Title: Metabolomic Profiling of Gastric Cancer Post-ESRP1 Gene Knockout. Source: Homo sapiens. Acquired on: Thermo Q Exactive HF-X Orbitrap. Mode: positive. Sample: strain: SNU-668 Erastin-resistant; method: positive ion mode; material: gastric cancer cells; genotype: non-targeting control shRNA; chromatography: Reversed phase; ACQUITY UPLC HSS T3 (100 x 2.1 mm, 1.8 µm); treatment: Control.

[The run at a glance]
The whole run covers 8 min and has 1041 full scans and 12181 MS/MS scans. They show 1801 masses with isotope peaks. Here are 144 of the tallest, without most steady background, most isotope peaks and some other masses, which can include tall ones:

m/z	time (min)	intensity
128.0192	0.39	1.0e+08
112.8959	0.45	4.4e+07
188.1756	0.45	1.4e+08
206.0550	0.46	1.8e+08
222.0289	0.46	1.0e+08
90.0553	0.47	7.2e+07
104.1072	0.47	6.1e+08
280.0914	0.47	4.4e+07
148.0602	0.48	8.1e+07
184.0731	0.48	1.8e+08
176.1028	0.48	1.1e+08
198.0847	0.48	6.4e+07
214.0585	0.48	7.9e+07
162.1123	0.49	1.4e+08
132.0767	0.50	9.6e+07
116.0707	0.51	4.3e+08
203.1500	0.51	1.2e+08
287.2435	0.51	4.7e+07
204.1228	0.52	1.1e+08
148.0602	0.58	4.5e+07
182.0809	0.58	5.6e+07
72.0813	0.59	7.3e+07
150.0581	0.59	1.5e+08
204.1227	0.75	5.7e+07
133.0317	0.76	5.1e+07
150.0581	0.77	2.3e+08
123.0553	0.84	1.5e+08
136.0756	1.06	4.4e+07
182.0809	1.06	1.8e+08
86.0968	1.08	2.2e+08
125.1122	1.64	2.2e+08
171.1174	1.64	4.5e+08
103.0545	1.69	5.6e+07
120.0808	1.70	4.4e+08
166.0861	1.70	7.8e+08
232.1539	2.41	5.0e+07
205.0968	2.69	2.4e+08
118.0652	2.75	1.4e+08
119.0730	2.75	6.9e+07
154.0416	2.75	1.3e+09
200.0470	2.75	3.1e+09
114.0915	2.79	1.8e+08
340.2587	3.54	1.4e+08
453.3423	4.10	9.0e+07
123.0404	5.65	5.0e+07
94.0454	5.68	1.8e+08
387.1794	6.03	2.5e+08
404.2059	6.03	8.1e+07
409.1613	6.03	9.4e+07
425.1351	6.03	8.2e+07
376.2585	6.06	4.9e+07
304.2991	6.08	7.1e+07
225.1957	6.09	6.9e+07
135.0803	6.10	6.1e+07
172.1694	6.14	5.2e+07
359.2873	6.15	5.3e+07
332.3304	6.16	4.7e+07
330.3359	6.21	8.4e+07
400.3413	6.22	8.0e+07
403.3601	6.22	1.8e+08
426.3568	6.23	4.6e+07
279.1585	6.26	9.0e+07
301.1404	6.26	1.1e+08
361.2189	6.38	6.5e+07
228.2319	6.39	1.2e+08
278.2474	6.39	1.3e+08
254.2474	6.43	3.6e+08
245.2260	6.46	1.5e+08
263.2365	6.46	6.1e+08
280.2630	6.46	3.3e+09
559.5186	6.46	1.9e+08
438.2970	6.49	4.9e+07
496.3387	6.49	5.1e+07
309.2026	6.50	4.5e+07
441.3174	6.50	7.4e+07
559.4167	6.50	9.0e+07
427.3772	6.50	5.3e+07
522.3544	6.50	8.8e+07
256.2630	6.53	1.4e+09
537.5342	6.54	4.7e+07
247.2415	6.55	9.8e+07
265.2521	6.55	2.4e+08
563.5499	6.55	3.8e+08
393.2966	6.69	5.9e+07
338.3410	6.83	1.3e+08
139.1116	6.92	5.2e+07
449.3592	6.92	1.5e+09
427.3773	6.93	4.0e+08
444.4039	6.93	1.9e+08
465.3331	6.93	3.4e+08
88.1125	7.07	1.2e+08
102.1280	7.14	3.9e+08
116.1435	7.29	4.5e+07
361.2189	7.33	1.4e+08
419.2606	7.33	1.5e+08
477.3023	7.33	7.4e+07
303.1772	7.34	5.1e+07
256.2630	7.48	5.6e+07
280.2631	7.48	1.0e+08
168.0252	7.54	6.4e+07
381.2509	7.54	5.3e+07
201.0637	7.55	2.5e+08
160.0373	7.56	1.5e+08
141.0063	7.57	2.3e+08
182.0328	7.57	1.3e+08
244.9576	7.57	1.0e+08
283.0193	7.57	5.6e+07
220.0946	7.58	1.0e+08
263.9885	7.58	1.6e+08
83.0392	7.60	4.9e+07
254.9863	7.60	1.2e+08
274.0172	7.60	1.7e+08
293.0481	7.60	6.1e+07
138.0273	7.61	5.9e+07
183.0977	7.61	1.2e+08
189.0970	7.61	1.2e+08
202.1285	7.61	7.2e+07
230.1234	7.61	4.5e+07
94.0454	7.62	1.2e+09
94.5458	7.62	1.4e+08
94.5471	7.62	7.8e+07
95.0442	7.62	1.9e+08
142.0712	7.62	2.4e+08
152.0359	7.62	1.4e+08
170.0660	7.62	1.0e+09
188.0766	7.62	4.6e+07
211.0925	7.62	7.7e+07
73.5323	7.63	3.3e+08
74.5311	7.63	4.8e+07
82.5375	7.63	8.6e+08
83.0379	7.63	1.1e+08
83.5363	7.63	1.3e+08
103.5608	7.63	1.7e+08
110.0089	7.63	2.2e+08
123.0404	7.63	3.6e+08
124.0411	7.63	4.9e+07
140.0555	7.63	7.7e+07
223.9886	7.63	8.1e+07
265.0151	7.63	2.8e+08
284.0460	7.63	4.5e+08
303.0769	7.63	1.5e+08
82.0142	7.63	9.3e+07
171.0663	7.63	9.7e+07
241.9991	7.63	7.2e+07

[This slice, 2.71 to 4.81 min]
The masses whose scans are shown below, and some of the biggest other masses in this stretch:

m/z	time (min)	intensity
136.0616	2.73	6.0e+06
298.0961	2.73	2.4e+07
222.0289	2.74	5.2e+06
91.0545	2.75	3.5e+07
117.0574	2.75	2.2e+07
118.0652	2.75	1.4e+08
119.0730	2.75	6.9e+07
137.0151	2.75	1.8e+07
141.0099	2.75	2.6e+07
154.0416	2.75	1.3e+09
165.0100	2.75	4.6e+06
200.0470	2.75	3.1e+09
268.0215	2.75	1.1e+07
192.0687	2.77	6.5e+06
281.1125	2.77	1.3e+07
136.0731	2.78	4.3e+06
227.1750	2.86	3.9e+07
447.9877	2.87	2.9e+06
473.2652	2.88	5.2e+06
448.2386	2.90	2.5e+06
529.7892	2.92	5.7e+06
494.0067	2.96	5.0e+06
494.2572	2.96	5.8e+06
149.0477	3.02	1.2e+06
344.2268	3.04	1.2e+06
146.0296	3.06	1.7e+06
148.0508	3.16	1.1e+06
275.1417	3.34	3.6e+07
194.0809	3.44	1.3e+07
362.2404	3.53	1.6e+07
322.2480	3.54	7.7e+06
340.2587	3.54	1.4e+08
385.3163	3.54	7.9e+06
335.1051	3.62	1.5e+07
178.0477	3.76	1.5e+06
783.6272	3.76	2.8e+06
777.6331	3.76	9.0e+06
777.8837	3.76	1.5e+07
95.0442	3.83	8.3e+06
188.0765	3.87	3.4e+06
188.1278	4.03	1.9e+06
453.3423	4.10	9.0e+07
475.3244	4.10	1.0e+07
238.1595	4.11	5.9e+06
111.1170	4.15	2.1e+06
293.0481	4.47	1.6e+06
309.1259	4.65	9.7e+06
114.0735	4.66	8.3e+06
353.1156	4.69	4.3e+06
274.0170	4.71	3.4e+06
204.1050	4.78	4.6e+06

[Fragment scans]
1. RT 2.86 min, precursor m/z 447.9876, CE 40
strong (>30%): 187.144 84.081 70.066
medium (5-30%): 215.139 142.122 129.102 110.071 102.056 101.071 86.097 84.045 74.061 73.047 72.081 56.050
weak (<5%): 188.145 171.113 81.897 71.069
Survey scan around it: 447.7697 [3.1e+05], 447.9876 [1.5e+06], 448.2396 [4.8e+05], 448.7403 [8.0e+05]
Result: Low-mass fragments fit 129.102 C6H13N2O+, 86.097 C5H12N+, 84.081 C5H10N+, 84.045 C4H6NO+, 70.066 C4H8N+. Often a marker: 86.097 (leucine or isoleucine immonium), 84.081 (lysine or pipecolate immonium), 84.045 (glutamate or glutamine fragment); isomers are possible. The spectrum may be mixed.

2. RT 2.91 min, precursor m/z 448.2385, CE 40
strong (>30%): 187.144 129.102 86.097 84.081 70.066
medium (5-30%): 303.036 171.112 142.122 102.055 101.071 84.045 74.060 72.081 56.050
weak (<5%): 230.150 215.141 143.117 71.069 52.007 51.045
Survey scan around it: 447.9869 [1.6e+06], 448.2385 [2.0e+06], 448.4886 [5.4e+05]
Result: Low-mass fragments fit 86.097 C5H12N+, 84.081 C5H10N+, 84.045 C4H6NO+, 74.060 C3H8NO+, 70.066 C4H8N+. Often a marker: 86.097 (leucine or isoleucine immonium), 84.081 (lysine or pipecolate immonium), 84.045 (glutamate or glutamine fragment); isomers are possible. The spectrum may be mixed.

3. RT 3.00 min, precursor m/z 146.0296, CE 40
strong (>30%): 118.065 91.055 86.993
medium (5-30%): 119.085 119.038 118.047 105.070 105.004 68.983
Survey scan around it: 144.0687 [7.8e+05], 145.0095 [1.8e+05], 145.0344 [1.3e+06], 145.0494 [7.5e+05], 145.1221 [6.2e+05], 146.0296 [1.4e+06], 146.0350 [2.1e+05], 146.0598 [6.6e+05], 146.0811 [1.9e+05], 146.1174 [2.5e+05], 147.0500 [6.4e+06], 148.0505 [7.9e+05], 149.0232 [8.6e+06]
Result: Probably not a sample metabolite as such: magnesium adduct ion, MgC3H8NO4+.

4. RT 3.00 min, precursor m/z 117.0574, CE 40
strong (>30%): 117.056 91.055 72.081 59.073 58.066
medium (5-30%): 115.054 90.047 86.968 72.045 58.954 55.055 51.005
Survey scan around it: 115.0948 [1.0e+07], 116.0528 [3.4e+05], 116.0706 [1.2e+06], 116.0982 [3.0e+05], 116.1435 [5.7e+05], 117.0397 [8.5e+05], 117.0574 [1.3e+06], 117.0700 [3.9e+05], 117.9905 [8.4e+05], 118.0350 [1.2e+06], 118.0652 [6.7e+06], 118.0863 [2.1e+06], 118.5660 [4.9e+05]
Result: No confident match or formula. The spectrum may be mixed.

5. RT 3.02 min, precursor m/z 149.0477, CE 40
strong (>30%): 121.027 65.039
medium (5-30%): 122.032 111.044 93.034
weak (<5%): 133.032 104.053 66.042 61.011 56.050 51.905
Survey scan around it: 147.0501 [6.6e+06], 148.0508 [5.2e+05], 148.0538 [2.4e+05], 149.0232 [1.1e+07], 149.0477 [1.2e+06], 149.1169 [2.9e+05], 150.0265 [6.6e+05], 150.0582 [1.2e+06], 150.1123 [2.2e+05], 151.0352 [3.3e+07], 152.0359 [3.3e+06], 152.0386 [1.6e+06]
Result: Low-mass fragments fit 93.034 C6H5O+. The spectrum may be mixed.

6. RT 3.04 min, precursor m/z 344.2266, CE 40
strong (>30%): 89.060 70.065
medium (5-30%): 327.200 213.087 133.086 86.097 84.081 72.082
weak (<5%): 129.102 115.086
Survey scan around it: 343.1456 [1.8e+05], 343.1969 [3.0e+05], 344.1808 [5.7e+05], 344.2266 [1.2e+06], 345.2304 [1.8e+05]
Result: Precursor loses NH3 to 327.200. Ion formula probably C14H34NO8+.

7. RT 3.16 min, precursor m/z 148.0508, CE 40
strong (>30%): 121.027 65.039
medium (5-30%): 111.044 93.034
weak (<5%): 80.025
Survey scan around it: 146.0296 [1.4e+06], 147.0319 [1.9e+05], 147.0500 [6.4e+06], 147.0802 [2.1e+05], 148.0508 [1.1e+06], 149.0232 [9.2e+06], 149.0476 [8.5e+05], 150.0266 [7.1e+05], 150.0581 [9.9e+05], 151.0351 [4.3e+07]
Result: Low-mass fragments fit 111.044 C6H7O2+, 93.034 C6H5O+, 65.039 C5H5+.

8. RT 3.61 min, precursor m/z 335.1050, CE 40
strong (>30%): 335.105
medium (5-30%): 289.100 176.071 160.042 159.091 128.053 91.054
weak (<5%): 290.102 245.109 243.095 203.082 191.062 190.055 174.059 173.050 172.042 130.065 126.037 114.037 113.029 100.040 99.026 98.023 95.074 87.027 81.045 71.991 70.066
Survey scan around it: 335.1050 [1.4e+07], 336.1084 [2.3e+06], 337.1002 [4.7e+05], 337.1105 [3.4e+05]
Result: Precursor loses CH2O2 to 289.100. Ion formula C16H19N2O4S+; adduct and structure open.

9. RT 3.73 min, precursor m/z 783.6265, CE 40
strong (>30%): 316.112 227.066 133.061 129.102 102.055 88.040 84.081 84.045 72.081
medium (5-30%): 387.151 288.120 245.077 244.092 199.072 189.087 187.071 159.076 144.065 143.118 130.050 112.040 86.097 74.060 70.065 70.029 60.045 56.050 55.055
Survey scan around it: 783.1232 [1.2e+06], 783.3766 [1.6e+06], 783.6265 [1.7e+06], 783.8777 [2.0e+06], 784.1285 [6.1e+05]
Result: Low-mass fragments fit 102.055 C4H8NO2+, 88.040 C3H6NO2+, 84.081 C5H10N+, 84.045 C4H6NO+, 72.081 C4H10N+. Often a marker: 84.081 (lysine or pipecolate immonium), 84.045 (glutamate or glutamine fragment); isomers are possible. The spectrum may be mixed.

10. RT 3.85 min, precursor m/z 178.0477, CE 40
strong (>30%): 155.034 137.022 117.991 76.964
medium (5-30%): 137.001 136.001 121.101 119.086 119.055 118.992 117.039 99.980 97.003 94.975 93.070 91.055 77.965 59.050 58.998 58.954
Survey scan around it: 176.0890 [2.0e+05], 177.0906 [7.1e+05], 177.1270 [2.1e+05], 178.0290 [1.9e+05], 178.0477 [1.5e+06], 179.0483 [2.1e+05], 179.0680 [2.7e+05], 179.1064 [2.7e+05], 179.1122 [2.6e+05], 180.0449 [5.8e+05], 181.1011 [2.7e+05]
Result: Precursor loses C3H6 to 136.001. Low-mass fragments fit 59.050 C3H7O+.

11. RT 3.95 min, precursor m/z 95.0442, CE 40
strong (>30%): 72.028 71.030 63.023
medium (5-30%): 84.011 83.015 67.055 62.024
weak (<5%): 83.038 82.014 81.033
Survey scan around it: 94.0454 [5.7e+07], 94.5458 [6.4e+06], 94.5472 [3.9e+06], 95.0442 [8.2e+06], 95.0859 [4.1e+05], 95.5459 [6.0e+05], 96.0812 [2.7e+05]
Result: Unassigned. The spectrum may be mixed.

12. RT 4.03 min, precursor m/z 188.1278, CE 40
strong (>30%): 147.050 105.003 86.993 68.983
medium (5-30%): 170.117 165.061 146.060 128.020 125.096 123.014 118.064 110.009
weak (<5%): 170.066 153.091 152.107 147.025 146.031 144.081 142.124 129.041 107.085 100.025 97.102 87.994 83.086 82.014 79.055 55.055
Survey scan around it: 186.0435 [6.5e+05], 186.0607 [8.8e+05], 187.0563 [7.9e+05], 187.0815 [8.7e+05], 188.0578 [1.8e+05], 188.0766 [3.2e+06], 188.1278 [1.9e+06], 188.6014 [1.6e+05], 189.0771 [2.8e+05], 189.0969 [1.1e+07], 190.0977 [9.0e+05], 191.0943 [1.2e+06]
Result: Ion formula probably C9H18NO3+. Much of the strong signal is not assigned to this ion. The spectrum may be mixed.

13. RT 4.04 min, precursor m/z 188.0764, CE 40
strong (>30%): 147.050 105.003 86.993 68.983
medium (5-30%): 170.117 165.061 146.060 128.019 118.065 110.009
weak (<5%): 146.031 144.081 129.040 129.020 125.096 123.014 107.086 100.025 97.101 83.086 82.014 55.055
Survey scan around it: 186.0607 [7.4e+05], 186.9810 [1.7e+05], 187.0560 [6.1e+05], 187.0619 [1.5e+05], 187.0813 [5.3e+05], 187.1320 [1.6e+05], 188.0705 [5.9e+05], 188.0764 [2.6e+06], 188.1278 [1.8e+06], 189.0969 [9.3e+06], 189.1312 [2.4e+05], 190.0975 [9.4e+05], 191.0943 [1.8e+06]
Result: No annotation.

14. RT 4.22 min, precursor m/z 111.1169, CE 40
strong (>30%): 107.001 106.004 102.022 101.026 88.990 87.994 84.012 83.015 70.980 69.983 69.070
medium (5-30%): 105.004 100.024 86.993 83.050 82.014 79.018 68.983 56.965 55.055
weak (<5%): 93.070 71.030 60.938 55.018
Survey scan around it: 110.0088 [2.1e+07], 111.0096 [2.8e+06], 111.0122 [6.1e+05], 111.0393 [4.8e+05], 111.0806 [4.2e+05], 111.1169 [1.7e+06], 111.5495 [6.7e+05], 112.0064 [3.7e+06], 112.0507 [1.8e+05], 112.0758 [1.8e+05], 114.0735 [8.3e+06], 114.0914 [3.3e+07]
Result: Precursor loses C3H6 to 69.070. Ion formula probably C8H15+. This spectrum alone may not be enough to confirm it. Much of the strong signal is not assigned to this ion. The spectrum may be mixed.

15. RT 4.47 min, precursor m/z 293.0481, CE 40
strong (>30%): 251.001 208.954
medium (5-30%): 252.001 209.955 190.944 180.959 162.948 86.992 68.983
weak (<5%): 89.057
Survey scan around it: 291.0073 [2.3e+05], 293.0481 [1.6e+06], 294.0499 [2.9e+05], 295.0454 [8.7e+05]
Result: Reads as inorganic or metal-containing ion.

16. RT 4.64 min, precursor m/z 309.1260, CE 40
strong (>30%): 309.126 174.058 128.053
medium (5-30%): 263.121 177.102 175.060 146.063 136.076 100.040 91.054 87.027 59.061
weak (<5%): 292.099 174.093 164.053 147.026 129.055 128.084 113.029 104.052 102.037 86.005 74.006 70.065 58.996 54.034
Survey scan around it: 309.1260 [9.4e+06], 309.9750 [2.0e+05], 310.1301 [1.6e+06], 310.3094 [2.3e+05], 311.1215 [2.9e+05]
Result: Precursor loses CH2O2 to 263.121. Assigned ions: 174.058 C7H12NO2S+, 128.053 C6H10NS+, 100.040 C4H6NO2+, 91.054 C7H7+. [M+H]+ of C15H20N2O3S, probably benzylpenilloic acid, CC1(C)SC(CNC(=O)Cc2ccccc2)NC1C(=O)O.
Chance of each structure for C15H20N2O3S [M+H]+:
benzylpenilloic acid, CC1(C)SC(CNC(=O)Cc2ccccc2)NC1C(=O)O, p=78%
not listed, p=22%

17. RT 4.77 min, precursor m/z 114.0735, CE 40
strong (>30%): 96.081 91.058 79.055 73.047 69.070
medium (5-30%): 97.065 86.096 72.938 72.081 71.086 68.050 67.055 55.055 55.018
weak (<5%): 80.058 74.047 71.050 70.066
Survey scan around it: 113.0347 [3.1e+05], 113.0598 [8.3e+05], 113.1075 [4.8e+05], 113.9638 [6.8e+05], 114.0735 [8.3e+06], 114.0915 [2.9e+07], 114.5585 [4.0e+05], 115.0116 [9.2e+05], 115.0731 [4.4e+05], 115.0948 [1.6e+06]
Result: Unknown. The spectrum may be mixed.

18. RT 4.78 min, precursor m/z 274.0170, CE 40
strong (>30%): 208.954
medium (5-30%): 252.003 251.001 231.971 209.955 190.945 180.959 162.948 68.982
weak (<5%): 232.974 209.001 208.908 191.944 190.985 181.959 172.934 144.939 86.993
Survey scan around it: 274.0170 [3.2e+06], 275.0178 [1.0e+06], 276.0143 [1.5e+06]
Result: Reads as inorganic or metal-containing ion.

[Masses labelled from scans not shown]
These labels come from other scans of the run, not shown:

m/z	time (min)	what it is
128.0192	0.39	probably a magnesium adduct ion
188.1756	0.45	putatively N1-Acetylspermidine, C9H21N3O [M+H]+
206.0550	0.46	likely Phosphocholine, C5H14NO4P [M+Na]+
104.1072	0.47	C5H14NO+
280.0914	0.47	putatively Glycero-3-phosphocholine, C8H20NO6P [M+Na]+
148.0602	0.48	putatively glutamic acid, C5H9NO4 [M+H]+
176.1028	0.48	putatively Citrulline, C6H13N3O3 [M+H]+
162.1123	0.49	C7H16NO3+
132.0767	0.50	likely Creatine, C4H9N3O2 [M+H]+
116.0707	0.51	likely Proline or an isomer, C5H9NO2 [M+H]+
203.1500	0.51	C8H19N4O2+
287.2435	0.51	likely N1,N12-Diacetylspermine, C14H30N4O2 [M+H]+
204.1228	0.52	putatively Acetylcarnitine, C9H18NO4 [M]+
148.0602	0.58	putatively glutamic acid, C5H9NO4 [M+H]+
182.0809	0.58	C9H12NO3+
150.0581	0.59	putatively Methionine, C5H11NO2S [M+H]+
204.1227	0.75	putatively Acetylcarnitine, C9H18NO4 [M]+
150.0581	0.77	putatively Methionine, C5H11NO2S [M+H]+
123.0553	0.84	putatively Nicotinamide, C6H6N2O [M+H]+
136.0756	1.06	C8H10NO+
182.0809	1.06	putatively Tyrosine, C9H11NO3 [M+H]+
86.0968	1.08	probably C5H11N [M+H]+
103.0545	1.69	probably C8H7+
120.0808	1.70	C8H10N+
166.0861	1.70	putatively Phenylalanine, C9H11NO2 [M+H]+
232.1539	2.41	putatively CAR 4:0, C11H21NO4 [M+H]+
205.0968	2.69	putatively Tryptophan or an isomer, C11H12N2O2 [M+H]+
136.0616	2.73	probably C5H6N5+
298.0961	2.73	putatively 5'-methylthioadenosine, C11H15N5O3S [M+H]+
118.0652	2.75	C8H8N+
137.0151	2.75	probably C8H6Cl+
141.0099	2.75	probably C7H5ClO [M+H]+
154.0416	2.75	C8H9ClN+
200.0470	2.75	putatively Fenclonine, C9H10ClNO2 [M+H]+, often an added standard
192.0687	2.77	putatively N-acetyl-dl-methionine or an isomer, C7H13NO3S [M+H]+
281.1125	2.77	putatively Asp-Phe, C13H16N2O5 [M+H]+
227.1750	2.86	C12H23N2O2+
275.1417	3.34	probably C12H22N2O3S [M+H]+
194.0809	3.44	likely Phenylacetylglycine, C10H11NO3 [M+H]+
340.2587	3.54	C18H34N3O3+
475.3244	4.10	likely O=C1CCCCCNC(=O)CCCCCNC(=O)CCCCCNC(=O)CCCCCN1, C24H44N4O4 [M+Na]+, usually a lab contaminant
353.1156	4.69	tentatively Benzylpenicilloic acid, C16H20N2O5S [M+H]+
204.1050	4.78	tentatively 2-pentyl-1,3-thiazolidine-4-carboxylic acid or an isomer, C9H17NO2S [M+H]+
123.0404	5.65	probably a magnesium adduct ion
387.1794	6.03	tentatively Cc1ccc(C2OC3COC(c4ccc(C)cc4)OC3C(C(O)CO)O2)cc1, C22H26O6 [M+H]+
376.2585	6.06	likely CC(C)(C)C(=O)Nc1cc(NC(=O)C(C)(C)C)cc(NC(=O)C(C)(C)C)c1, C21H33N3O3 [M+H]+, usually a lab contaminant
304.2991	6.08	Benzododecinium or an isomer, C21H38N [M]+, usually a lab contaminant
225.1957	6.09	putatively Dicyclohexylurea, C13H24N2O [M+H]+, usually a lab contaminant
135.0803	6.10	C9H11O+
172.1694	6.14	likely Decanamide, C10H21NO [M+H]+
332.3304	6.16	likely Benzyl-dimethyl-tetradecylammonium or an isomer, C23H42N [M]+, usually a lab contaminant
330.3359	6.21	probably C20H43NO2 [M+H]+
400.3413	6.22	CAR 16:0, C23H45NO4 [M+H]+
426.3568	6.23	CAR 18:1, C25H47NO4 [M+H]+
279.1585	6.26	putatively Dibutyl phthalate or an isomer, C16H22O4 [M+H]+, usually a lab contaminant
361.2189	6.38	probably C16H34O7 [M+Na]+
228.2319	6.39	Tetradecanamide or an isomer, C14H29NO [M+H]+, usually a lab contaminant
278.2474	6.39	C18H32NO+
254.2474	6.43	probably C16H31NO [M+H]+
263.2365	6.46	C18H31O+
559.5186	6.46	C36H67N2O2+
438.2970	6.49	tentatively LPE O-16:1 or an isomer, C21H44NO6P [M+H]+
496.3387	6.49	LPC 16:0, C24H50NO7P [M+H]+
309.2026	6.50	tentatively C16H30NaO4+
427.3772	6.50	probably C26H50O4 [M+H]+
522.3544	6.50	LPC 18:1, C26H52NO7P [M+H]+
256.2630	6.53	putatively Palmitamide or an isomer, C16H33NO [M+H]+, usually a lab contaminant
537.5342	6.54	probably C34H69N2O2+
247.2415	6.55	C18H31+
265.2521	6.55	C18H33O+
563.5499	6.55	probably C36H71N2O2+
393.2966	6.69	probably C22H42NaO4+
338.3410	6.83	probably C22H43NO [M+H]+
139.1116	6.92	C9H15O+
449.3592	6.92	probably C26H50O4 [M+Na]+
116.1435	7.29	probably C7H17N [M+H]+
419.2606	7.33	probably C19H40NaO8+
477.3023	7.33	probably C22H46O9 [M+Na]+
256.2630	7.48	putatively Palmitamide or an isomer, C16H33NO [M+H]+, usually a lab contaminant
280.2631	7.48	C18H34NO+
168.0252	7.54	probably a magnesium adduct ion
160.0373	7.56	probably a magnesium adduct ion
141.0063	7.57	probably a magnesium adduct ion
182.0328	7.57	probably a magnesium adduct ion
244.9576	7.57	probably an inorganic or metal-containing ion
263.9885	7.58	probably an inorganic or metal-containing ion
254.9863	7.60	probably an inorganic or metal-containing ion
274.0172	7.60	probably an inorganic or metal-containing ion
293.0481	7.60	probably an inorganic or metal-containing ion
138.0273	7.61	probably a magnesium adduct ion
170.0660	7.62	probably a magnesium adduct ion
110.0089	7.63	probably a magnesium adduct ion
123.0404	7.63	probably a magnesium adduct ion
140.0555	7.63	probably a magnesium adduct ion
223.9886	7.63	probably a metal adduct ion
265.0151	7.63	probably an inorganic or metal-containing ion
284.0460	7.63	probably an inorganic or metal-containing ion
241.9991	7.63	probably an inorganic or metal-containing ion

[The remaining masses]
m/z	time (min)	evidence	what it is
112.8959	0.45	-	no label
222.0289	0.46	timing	probably [M+K]+ of the molecule that gives 206.0550 (likely Phosphocholine)
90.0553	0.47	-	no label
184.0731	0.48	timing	probably [M+H]+ of the molecule that gives 206.0550 (likely Phosphocholine)
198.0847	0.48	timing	probably [M+Na]+ of the molecule that gives 176.1028 (putatively Citrulline)
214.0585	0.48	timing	probably [M+K]+ of the molecule that gives 176.1028 (putatively Citrulline)
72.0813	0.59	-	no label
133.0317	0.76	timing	probably [M+H-NH3]+ of the molecule that gives 150.0581 (putatively Methionine)
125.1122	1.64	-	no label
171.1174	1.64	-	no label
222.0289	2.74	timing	probably [M+Na]+ of the molecule that gives 200.0470 (putatively Fenclonine), often an added standard
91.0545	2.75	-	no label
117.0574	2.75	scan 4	no label
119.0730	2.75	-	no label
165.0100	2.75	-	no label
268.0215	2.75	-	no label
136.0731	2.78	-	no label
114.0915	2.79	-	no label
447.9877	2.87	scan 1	no label
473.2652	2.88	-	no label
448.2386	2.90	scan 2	no label
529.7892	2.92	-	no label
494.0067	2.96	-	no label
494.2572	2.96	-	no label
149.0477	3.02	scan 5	no label
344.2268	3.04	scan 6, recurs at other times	tentatively C14H34NO8+ (perhaps background, or a peak's tail)
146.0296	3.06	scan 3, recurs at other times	probably a magnesium adduct ion (perhaps background, or a peak's tail)
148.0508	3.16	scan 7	no label
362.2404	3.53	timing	probably [M+Na]+ of the molecule that gives 340.2587 (C18H33N3O3)
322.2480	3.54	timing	probably [M+H-H2O]+ of the molecule that gives 340.2587 (C18H33N3O3)
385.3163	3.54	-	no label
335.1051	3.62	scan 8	C16H19N2O4S+
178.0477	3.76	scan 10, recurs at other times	no label (perhaps background, or a peak's tail)
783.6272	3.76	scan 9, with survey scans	probably an isotope peak of 783.1248
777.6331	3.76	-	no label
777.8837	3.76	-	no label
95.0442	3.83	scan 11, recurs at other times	no label (perhaps background, or a peak's tail)
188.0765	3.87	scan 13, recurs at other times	no label (perhaps background, or a peak's tail)
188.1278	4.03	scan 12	tentatively C9H18NO3+ (the spectrum may be mixed)
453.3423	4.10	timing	probably [M+H]+ of the molecule that gives 475.3244 (likely O=C1CCCCCNC(=O)CCCCCNC(=O)CCCCCNC(=O)CCCCCN1), usually a lab contaminant
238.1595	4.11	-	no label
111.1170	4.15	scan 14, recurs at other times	tentatively C8H15+ (the spectrum may be mixed) (perhaps background, or a peak's tail)
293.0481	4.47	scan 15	probably an inorganic or metal-containing ion
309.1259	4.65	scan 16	likely benzylpenilloic acid, C15H20N2O3S [M+H]+
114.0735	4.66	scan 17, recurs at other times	no label (perhaps background, or a peak's tail)
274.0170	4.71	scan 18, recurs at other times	probably an inorganic or metal-containing ion (perhaps background, or a peak's tail)
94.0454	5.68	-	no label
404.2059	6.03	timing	probably [M+NH4]+ of the molecule that gives 387.1794 (C22H26O6)
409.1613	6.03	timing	probably [M+Na]+ of the molecule that gives 387.1794 (C22H26O6)
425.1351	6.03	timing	probably [M+K]+ of the molecule that gives 387.1794 (C22H26O6)
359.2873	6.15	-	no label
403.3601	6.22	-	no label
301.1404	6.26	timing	probably [M+Na]+ of the molecule that gives 279.1585 (putatively Dibutyl phthalate or an isomer), usually a lab contaminant
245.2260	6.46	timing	probably [M+H-H2O]+ of the molecule that gives 263.2365 (C18H30O)
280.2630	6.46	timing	probably [M+NH4]+ of the molecule that gives 263.2365 (C18H30O)
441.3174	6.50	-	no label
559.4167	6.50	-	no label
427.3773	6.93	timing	probably [M+H]+ of the molecule that gives 449.3592 (C26H50O4)
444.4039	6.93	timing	probably [M+NH4]+ of the molecule that gives 449.3592 (C26H50O4)
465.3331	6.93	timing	probably [M+K]+ of the molecule that gives 449.3592 (C26H50O4)
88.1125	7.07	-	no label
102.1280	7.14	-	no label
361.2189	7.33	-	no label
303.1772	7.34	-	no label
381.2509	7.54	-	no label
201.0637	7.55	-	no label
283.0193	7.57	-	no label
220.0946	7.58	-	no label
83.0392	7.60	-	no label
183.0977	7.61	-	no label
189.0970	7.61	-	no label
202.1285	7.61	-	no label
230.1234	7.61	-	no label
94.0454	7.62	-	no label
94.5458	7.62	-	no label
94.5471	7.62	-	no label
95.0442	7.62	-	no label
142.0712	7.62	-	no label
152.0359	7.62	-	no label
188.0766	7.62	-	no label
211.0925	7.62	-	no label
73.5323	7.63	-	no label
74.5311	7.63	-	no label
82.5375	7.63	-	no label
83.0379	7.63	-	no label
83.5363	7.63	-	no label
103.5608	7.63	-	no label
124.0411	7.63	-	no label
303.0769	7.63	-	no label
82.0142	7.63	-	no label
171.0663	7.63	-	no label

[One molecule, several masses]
- At 0.46 min, 3 masses probably come from one molecule, likely Phosphocholine (C5H14NO4P): 206.0550 [M+Na]+, 184.0731 [M+H]+ and 222.0289 [M+K]+.
- At 0.48 min, 3 masses probably come from one molecule, putatively Citrulline (C6H13N3O3): 176.1028 [M+H]+, 198.0847 [M+Na]+ and 214.0585 [M+K]+.
- At 0.77 min, 2 masses probably come from one molecule, putatively Methionine (C5H11NO2S): 150.0581 [M+H]+ and 133.0317 [M+H-NH3]+.
- At 2.75 min, 2 masses probably come from one molecule, putatively Fenclonine (C9H10ClNO2), often an added standard: 200.0470 [M+H]+ and 222.0289 [M+Na]+.
- At 3.54 min, 3 masses probably come from one molecule, C18H33N3O3: 340.2587 [M+H]+, 362.2404 [M+Na]+ and 322.2480 [M+H-H2O]+.
- At 4.10 min, 2 masses probably come from one molecule, likely O=C1CCCCCNC(=O)CCCCCNC(=O)CCCCCNC(=O)CCCCCN1 (C24H44N4O4), usually a lab contaminant: 475.3244 [M+Na]+ and 453.3423 [M+H]+.
- At 6.03 min, 4 masses probably come from one molecule, tentatively Cc1ccc(C2OC3COC(c4ccc(C)cc4)OC3C(C(O)CO)O2)cc1 (C22H26O6): 387.1794 [M+H]+, 409.1613 [M+Na]+, 404.2059 [M+NH4]+ and 425.1351 [M+K]+.
- At 6.26 min, 2 masses probably come from one molecule, putatively Dibutyl phthalate or an isomer (C16H22O4), usually a lab contaminant: 279.1585 [M+H]+ and 301.1404 [M+Na]+.
- At 6.46 min, 3 masses probably come from one molecule, C18H30O: 263.2365 [M+H]+, 280.2630 [M+NH4]+ and 245.2260 [M+H-H2O]+.
- At 6.92 min, 4 masses probably come from one molecule, C26H50O4: 449.3592 [M+Na]+, 427.3773 [M+H]+, 444.4039 [M+NH4]+ and 465.3331 [M+K]+.